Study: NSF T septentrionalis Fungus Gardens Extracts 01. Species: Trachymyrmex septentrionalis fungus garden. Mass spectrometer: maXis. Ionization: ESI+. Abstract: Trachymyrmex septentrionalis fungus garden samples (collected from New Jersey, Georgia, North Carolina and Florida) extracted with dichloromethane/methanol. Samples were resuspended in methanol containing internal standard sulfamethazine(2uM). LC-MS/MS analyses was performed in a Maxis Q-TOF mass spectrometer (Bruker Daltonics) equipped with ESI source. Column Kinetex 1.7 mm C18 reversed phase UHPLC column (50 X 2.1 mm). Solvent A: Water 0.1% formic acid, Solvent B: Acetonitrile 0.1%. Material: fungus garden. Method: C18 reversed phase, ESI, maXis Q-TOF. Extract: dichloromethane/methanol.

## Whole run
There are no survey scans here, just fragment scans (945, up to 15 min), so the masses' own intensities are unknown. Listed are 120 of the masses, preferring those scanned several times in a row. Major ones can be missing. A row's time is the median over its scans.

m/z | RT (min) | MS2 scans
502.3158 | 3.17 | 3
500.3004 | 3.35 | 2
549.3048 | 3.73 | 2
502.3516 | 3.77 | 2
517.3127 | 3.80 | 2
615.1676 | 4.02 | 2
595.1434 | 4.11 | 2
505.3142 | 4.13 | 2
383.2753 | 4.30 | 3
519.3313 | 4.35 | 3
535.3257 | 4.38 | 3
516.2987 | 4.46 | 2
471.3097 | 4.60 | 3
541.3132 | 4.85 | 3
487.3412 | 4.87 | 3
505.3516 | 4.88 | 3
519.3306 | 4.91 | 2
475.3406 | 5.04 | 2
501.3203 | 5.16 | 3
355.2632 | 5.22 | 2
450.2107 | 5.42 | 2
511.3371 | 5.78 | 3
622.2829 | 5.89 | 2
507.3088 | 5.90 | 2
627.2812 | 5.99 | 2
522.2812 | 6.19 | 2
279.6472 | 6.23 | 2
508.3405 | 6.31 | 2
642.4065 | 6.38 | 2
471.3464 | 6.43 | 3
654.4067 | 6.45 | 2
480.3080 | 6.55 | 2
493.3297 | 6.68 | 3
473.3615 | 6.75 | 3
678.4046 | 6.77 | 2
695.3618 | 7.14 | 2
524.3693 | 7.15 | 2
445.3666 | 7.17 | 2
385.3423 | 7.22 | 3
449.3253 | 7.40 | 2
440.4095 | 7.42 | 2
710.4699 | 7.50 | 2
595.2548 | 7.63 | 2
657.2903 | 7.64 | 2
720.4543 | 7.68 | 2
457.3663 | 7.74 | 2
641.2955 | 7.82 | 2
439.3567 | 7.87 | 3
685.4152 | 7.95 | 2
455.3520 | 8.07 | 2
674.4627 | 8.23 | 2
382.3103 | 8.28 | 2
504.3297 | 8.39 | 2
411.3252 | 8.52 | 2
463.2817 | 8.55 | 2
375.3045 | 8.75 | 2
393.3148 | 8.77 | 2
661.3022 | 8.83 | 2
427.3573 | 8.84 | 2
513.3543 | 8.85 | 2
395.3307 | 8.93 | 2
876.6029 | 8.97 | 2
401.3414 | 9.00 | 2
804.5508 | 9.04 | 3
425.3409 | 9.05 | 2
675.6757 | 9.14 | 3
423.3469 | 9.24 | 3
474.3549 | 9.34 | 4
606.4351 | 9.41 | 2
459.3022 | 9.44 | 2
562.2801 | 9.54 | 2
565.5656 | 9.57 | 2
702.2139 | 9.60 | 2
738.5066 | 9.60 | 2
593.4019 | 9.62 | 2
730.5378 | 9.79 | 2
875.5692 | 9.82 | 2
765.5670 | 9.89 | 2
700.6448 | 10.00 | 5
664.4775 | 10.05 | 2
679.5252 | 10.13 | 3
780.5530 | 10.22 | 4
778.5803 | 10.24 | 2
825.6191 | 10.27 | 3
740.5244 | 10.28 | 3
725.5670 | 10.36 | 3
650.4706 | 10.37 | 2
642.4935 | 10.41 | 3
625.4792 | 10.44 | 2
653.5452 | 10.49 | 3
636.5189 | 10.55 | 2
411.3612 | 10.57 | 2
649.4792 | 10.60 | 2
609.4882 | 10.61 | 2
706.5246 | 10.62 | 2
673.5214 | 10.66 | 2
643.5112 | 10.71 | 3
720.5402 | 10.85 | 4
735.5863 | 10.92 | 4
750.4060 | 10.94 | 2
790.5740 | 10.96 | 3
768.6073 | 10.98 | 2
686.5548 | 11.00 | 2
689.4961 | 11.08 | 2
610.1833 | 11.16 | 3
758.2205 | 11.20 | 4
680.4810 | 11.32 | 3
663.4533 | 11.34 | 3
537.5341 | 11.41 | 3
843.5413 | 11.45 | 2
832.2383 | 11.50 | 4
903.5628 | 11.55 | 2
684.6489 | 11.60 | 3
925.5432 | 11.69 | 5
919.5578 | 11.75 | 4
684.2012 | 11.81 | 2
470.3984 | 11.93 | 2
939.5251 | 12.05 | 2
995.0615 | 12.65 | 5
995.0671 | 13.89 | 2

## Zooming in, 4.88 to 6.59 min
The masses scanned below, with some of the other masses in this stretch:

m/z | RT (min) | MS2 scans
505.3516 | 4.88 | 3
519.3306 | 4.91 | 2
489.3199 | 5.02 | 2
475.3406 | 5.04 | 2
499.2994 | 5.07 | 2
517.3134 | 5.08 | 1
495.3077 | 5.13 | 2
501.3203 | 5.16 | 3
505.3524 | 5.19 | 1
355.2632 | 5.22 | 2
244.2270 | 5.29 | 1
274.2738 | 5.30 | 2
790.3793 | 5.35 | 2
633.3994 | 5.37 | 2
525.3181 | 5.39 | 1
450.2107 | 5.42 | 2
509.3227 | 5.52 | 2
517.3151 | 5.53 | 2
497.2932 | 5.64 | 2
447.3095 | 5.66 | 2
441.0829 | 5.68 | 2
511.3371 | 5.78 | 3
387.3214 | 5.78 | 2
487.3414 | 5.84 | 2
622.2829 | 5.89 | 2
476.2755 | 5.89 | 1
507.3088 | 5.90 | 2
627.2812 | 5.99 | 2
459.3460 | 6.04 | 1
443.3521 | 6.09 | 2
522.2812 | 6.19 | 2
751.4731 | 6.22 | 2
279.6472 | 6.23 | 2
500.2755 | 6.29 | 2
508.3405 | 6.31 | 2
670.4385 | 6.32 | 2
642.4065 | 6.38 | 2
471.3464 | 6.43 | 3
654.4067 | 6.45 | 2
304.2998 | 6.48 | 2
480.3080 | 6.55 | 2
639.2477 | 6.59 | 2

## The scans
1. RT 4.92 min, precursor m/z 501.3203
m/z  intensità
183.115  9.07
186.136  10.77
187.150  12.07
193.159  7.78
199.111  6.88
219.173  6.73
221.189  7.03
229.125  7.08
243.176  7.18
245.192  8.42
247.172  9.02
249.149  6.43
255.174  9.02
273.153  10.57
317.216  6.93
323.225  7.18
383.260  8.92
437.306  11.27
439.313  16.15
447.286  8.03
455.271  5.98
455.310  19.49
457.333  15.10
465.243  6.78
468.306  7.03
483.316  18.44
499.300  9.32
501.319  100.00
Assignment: Ion formula C30H45O6+; adduct and structure open. A better scan would help confirm this.

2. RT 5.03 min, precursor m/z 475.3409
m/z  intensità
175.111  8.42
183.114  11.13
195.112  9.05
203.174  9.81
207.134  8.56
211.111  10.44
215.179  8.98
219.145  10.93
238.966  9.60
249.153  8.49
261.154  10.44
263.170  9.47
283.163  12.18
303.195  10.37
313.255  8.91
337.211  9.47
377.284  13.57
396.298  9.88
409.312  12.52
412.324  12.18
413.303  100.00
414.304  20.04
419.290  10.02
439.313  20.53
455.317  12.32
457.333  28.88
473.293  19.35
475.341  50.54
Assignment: Ion formula probably C29H47O5+. (p = 0.83).
Peaks: 175.111 = C12H15O+; 211.111 = C15H15O+; 215.179 = C16H23+; 303.195 = C19H27O3+; 377.284 = C27H37O+; 413.303 = C27H41O3+ loss of C2H6O2; 457.333 = C29H45O4+ loss of H2O; 475.341 = C29H47O5+ precursor

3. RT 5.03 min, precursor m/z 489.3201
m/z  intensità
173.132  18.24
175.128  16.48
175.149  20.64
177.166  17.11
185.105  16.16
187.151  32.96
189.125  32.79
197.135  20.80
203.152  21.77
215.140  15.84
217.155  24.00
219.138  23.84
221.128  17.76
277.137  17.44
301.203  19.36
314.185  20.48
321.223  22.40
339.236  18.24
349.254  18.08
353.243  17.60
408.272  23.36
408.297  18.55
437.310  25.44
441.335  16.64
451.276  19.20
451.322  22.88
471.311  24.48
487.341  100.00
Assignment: Ion formula probably C29H45O6+. A better scan would help confirm this. Some main peaks are unassigned, so the spectrum may be mixed.

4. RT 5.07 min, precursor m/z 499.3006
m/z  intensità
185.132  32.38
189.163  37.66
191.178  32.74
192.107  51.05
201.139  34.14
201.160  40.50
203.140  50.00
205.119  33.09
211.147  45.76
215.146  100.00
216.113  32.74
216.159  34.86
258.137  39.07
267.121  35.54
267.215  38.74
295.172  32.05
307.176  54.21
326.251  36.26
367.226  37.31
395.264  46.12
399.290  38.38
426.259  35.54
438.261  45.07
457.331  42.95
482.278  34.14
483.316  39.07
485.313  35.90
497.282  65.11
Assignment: Ion formula probably C28H44NaO6+. A better scan would help confirm this. Some main peaks are unassigned, so the spectrum may be mixed.

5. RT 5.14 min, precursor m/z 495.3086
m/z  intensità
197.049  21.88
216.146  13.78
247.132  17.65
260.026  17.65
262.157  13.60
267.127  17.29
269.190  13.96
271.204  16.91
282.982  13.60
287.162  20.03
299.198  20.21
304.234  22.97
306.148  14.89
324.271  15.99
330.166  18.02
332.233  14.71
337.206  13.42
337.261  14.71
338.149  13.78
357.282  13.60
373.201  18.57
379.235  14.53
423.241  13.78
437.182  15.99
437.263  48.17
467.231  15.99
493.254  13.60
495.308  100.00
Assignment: Ion formula probably C29H44NaO5+. This ion alone may not settle the call.

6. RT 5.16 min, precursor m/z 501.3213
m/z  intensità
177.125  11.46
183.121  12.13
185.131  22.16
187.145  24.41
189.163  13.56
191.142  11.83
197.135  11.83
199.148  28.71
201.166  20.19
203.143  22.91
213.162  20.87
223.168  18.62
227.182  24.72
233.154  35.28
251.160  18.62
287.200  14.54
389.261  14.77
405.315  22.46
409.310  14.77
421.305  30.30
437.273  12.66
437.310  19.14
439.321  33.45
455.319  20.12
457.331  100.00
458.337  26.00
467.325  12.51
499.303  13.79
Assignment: Ion formula C30H45O6+; adduct and structure open.

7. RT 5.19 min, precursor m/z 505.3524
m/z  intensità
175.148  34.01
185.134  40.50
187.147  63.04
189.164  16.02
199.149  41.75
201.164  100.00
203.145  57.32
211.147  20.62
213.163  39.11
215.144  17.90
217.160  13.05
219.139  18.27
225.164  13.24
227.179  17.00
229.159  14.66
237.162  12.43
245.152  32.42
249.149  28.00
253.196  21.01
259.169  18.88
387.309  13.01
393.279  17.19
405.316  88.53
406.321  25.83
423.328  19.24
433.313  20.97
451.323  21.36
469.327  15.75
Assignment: Ion C30H49O6+, likely [M+H]+ of C30H48O6; structure open. (p = 0.97).
Peaks: 175.148 = C13H19+; 189.164 = C14H21+; 199.149 = C15H19+; 201.164 = C15H21+; 213.163 = C16H21+; 217.160 = C15H21O+; 225.164 = C17H21+; 227.179 = C17H23+; 229.159 = C16H21O+; 245.152 = C16H21O2+; 249.149 = C15H21O3+; 253.196 = C19H25+; 259.169 = C17H23O2+; 387.309 = C22H43O5+; 393.279 = C27H37O2+; 405.316 = C29H41O+

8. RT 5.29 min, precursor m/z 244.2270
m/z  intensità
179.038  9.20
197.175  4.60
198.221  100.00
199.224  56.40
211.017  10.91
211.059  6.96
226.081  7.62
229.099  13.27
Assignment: Ion formula C14H30NO2+; adduct and structure open. (p = 0.98).
Chance of each structure for C14H29NO2 [M+H]+: 3-methyl-2-(7-methyloctylamino)butanoic acid, CC(C)CCCCCCNC(C(=O)O)C(C)C, p=10%; 2-(propylamino)undecanoic acid, CCCCCCCCCC(NCCC)C(=O)O, p=9%; 3-methyl-2-(nonylamino)butanoic acid, CCCCCCCCCNC(C(=O)O)C(C)C, p=4%; something else, p=77%
Peaks: 198.221 = C13H28N+ loss of CH2O2

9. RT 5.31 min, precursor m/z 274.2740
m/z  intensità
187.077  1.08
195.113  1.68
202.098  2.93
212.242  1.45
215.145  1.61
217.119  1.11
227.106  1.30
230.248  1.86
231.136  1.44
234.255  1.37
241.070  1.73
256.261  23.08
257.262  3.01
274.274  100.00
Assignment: Ion formula C16H36NO2+; adduct and structure open. A better scan would help confirm this.

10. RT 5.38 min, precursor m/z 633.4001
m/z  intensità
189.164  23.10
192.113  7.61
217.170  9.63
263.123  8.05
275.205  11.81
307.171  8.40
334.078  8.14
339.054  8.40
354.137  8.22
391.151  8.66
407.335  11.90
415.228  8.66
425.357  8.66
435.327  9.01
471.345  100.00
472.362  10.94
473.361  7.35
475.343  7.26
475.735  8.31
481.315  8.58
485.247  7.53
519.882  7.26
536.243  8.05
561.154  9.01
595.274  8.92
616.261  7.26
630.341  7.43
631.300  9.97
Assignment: Ion formula probably C36H57O9+. (p = 0.81).
Chance of each structure for C36H56O9 [M+H]+: CC1(C(=O)OC2OC(CO)C(O)C(O)C2O)CCC2(C)CCC3(C)C(=CC(=O)C4C5(C)CCC(O)C(C)(C)C5CCC43C)C2C1, p=13%; C=C(C)C1CCC2(C(=O)OC3OC(CO)C(O)C(O)C3O)CCC3(C)C(CCC4C5(C)CCC(=O)C(C)(CO)C5CCC43C)C12, p=12%; something else, p=75%
Peaks: 189.164 = C14H21+; 407.335 = C22H47O6+; 435.327 = C30H43O2+; 471.345 = C30H47O4+; 473.361 = C30H49O4+; 475.343 = C29H47O5+; 481.315 = C27H45O7+

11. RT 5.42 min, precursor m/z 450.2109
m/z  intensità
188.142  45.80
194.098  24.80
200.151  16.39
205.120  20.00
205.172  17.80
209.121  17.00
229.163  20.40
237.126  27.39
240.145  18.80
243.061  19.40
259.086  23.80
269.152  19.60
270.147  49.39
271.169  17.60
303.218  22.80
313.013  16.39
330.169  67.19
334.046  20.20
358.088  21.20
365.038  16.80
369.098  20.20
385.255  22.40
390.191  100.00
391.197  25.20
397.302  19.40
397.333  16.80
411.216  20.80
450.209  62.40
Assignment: Neutral losses: C2H4O2 to 390.191, C6H12O6 to 270.147. No formula scored well. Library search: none.

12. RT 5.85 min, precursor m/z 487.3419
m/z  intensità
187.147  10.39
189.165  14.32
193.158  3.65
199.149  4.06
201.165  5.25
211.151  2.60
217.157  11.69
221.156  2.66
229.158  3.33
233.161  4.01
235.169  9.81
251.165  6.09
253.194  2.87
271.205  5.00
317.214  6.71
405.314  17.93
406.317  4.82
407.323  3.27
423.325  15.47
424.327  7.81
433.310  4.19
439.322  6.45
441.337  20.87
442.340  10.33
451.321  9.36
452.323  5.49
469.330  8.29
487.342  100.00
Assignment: Ion C30H47O5+, likely [M+H]+ of C30H46O5; structure open. (p = 0.97). Class: Prenol lipids.
Peaks: 187.147 = C14H19+; 193.158 = C13H21O+; 229.158 = C16H21O+; 235.169 = C15H23O2+; 251.165 = C15H23O3+; 253.194 = C19H25+; 271.205 = C19H27O+; 405.314 = C29H41O+; 423.325 = C29H43O2+ loss of CH2O2 + H2O; 433.310 = C30H41O2+ loss of 3 H2O; 439.322 = C29H43O3+ loss of CH4O2; 441.337 = C29H45O3+ loss of CH2O2; 451.321 = C30H43O3+ loss of 2 H2O; 469.330 = C30H45O4+ loss of H2O; 487.342 = C30H47O5+ precursor

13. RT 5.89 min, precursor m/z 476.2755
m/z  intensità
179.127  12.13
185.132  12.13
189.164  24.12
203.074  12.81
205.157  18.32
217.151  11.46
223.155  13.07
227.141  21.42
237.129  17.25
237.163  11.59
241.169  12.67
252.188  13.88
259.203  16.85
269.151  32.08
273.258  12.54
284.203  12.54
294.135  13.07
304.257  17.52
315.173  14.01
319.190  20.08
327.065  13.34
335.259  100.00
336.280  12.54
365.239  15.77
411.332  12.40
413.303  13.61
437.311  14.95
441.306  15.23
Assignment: [M+H]+ of LPE 18:3, C23H42NO7P (rule-based lipid annotation).
Peaks: 179.127 = C8H19O4+; 185.132 = C14H17+; 189.164 = C14H21+; 227.141 = C9H24O4P+; 237.163 = C18H21+; 269.151 = C11H26O5P+; 273.258 = C20H33+; 335.259 = C21H35O3+

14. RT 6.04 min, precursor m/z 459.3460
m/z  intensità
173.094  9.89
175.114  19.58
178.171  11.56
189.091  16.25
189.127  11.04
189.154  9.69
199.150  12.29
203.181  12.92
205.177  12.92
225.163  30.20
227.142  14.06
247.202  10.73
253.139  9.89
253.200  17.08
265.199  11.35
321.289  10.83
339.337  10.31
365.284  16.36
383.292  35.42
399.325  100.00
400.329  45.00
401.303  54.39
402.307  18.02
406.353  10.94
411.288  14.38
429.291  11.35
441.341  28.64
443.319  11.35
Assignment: Ion formula C29H47O4+; adduct and structure open. (p = 0.95).
Chance of each structure for C29H46O4 [M+H]+: Cabraleahydroxylactone acetate, CC(=O)OC1CCC2(C)C(CCC3(C)C2CCC2C(C4(C)CCC(=O)O4)CCC23C)C1(C)C, p=9%; Tigogenin acetate, CC(=O)OC1CCC2(C)C(CCC3C2CCC2(C)C3CC3OC4(CCC(C)CO4)C(C)C32)C1, p=5%; something else, p=86%
Peaks: 189.091 = C12H13O2+; 189.127 = C13H17O+; 225.163 = C17H21+; 227.142 = C16H19O+; 365.284 = C26H37O+; 383.292 = C26H39O2+ loss of C3H8O2; 399.325 = C27H43O2+ loss of C2H4O2; 401.303 = C26H41O3+ loss of C3H6O; 411.288 = C27H39O3+

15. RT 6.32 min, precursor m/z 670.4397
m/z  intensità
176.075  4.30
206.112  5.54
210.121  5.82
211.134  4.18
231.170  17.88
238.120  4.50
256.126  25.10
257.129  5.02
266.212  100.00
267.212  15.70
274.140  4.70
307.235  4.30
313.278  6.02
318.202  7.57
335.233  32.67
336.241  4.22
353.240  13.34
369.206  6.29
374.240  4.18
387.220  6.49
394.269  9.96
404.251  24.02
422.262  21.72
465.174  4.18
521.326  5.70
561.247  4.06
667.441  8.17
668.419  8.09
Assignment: Ion C33H60N5O9+, likely [M+H]+ of C33H59N5O9; structure open. (p = 0.91).
Chance of each structure for C33H59N5O9 [M+H]+: Stephensiolide I, CCCCCCCCCCCC(=O)NC1C(=O)NC(CO)C(=O)NC(CO)C(=O)NC(C(C)C)C(=O)NC(C(C)CC)C(=O)OC1C, p=25%; something else, p=75%
Peaks: 206.112 = C7H16N3O4+; 231.170 = C11H23N2O3+; 266.212 = C16H28NO2+; 274.140 = C11H20N3O5+; 318.202 = C14H28N3O5+; 335.233 = C19H31N2O3+; 353.240 = C14H33N4O6+; 374.240 = C16H32N5O5+; 394.269 = C21H36N3O4+

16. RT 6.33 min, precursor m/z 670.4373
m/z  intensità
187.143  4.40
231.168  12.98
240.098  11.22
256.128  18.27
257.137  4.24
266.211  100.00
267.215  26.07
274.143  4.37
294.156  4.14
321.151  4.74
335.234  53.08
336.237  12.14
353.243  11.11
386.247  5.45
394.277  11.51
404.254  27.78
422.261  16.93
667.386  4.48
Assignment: Ion C33H60N5O9+, likely [M+H]+ of C33H59N5O9; structure open. (p = 0.93).
Chance of each structure for C33H59N5O9 [M+H]+: Stephensiolide I, CCCCCCCCCCCC(=O)NC1C(=O)NC(CO)C(=O)NC(CO)C(=O)NC(C(C)C)C(=O)NC(C(C)CC)C(=O)OC1C, p=26%; something else, p=74%
Peaks: 240.098 = C10H14N3O4+; 257.137 = C13H21O5+; 266.211 = C16H28NO2+; 274.143 = C16H20NO3+; 335.234 = C19H31N2O3+; 353.243 = C19H33N2O4+; 386.247 = C15H36N3O8+; 404.254 = C22H34N3O4+; 422.261 = C17H36N5O7+

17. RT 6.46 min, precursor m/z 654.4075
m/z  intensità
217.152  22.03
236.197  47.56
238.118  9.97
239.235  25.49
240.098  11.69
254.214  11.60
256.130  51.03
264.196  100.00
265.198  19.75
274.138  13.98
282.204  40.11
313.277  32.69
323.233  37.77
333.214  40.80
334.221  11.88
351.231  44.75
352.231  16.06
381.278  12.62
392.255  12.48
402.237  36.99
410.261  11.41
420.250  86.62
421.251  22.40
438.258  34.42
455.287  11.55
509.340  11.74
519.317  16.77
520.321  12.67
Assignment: Ion C32H56N5O9+, likely [M+H]+ of C32H55N5O9; structure open. (p = 0.91).
Chance of each structure for C32H55N5O9 [M+H]+: Stephensiolide E, CCCCCCC=CCCCC(=O)NC1C(=O)NC(CO)C(=O)NC(CO)C(=O)NC(C(C)C)C(=O)NC(C(C)C)C(=O)OC1C, p=34%; something else, p=66%
Peaks: 236.197 = C10H26N3O3+; 238.118 = C11H16N3O3+; 240.098 = C10H14N3O4+; 256.130 = C11H18N3O4+; 264.196 = C16H26NO2+; 274.138 = C11H20N3O5+; 282.204 = C14H26N4O2+•; 313.277 = C22H35N+•; 323.233 = C18H31N2O3+; 333.214 = C14H29N4O5+; 334.221 = C16H32NO6+; 351.231 = C24H31O2+; 381.278 = C26H37O2+; 392.255 = C21H34N3O4+; 402.237 = C22H32N3O4+; 410.261 = C16H36N5O7+; 438.258 = C22H36N3O6+; 455.287 = C22H39N4O6+; 519.317 = C27H43N4O6+; 520.321 = C24H46N3O9+

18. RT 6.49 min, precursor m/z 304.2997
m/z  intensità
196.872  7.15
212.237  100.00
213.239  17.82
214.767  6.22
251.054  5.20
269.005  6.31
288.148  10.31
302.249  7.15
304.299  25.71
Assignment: Ion formula C21H38N+; adduct and structure open. (p = 0.99). Class: Benzene and substituted derivatives.
Peaks: 212.237 = C14H30N+ loss of C7H8; 304.299 = C21H38N+ precursor

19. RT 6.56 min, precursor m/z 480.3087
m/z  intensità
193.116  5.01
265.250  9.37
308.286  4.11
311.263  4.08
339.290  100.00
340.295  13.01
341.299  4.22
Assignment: LPE 18:1, C23H46NO7P, [M+H]+; lysophosphatidylethanolamine by its class-specific fragments.
Peaks: 339.290 = C21H39O3+

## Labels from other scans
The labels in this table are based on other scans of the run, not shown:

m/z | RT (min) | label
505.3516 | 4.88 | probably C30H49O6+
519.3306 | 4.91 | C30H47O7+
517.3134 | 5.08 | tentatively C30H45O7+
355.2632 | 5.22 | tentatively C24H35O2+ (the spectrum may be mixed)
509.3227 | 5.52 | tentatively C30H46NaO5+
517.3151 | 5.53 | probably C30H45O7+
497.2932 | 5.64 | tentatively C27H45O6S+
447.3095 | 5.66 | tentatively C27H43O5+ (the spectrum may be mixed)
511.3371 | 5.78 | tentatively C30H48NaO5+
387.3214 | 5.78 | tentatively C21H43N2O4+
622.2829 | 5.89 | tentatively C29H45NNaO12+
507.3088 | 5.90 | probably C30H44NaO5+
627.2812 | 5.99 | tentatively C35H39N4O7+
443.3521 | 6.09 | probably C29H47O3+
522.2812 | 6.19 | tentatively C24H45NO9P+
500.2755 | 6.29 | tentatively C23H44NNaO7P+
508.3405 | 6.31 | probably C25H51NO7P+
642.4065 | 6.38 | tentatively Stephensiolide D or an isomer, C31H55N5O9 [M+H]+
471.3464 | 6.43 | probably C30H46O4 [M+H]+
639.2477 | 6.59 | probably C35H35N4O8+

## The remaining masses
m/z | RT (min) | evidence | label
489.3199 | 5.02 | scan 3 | tentatively C29H45O6+ (the spectrum may be mixed)
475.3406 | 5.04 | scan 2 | tentatively C29H47O5+
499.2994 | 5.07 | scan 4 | tentatively C28H44NaO6+ (the spectrum may be mixed)
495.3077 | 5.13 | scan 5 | tentatively C29H44NaO5+
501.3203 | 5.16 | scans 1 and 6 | probably C30H45O6+
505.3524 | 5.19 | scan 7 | probably C30H48O6 [M+H]+
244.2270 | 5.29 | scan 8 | C14H30NO2+
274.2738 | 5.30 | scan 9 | probably C16H36NO2+
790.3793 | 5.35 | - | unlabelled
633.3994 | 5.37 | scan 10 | tentatively C36H57O9+
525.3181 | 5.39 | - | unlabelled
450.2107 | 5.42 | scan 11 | unlabelled
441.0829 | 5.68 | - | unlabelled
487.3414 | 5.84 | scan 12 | probably C30H46O5 [M+H]+
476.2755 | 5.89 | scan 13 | LPE 18:3, C23H42NO7P [M+H]+
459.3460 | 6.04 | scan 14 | C29H47O4+
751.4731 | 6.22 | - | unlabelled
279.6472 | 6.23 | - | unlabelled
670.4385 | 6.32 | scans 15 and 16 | probably C33H59N5O9 [M+H]+
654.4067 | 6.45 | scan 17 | probably C32H55N5O9 [M+H]+
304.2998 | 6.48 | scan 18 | C21H38N+
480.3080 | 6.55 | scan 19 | LPE 18:1, C23H46NO7P [M+H]+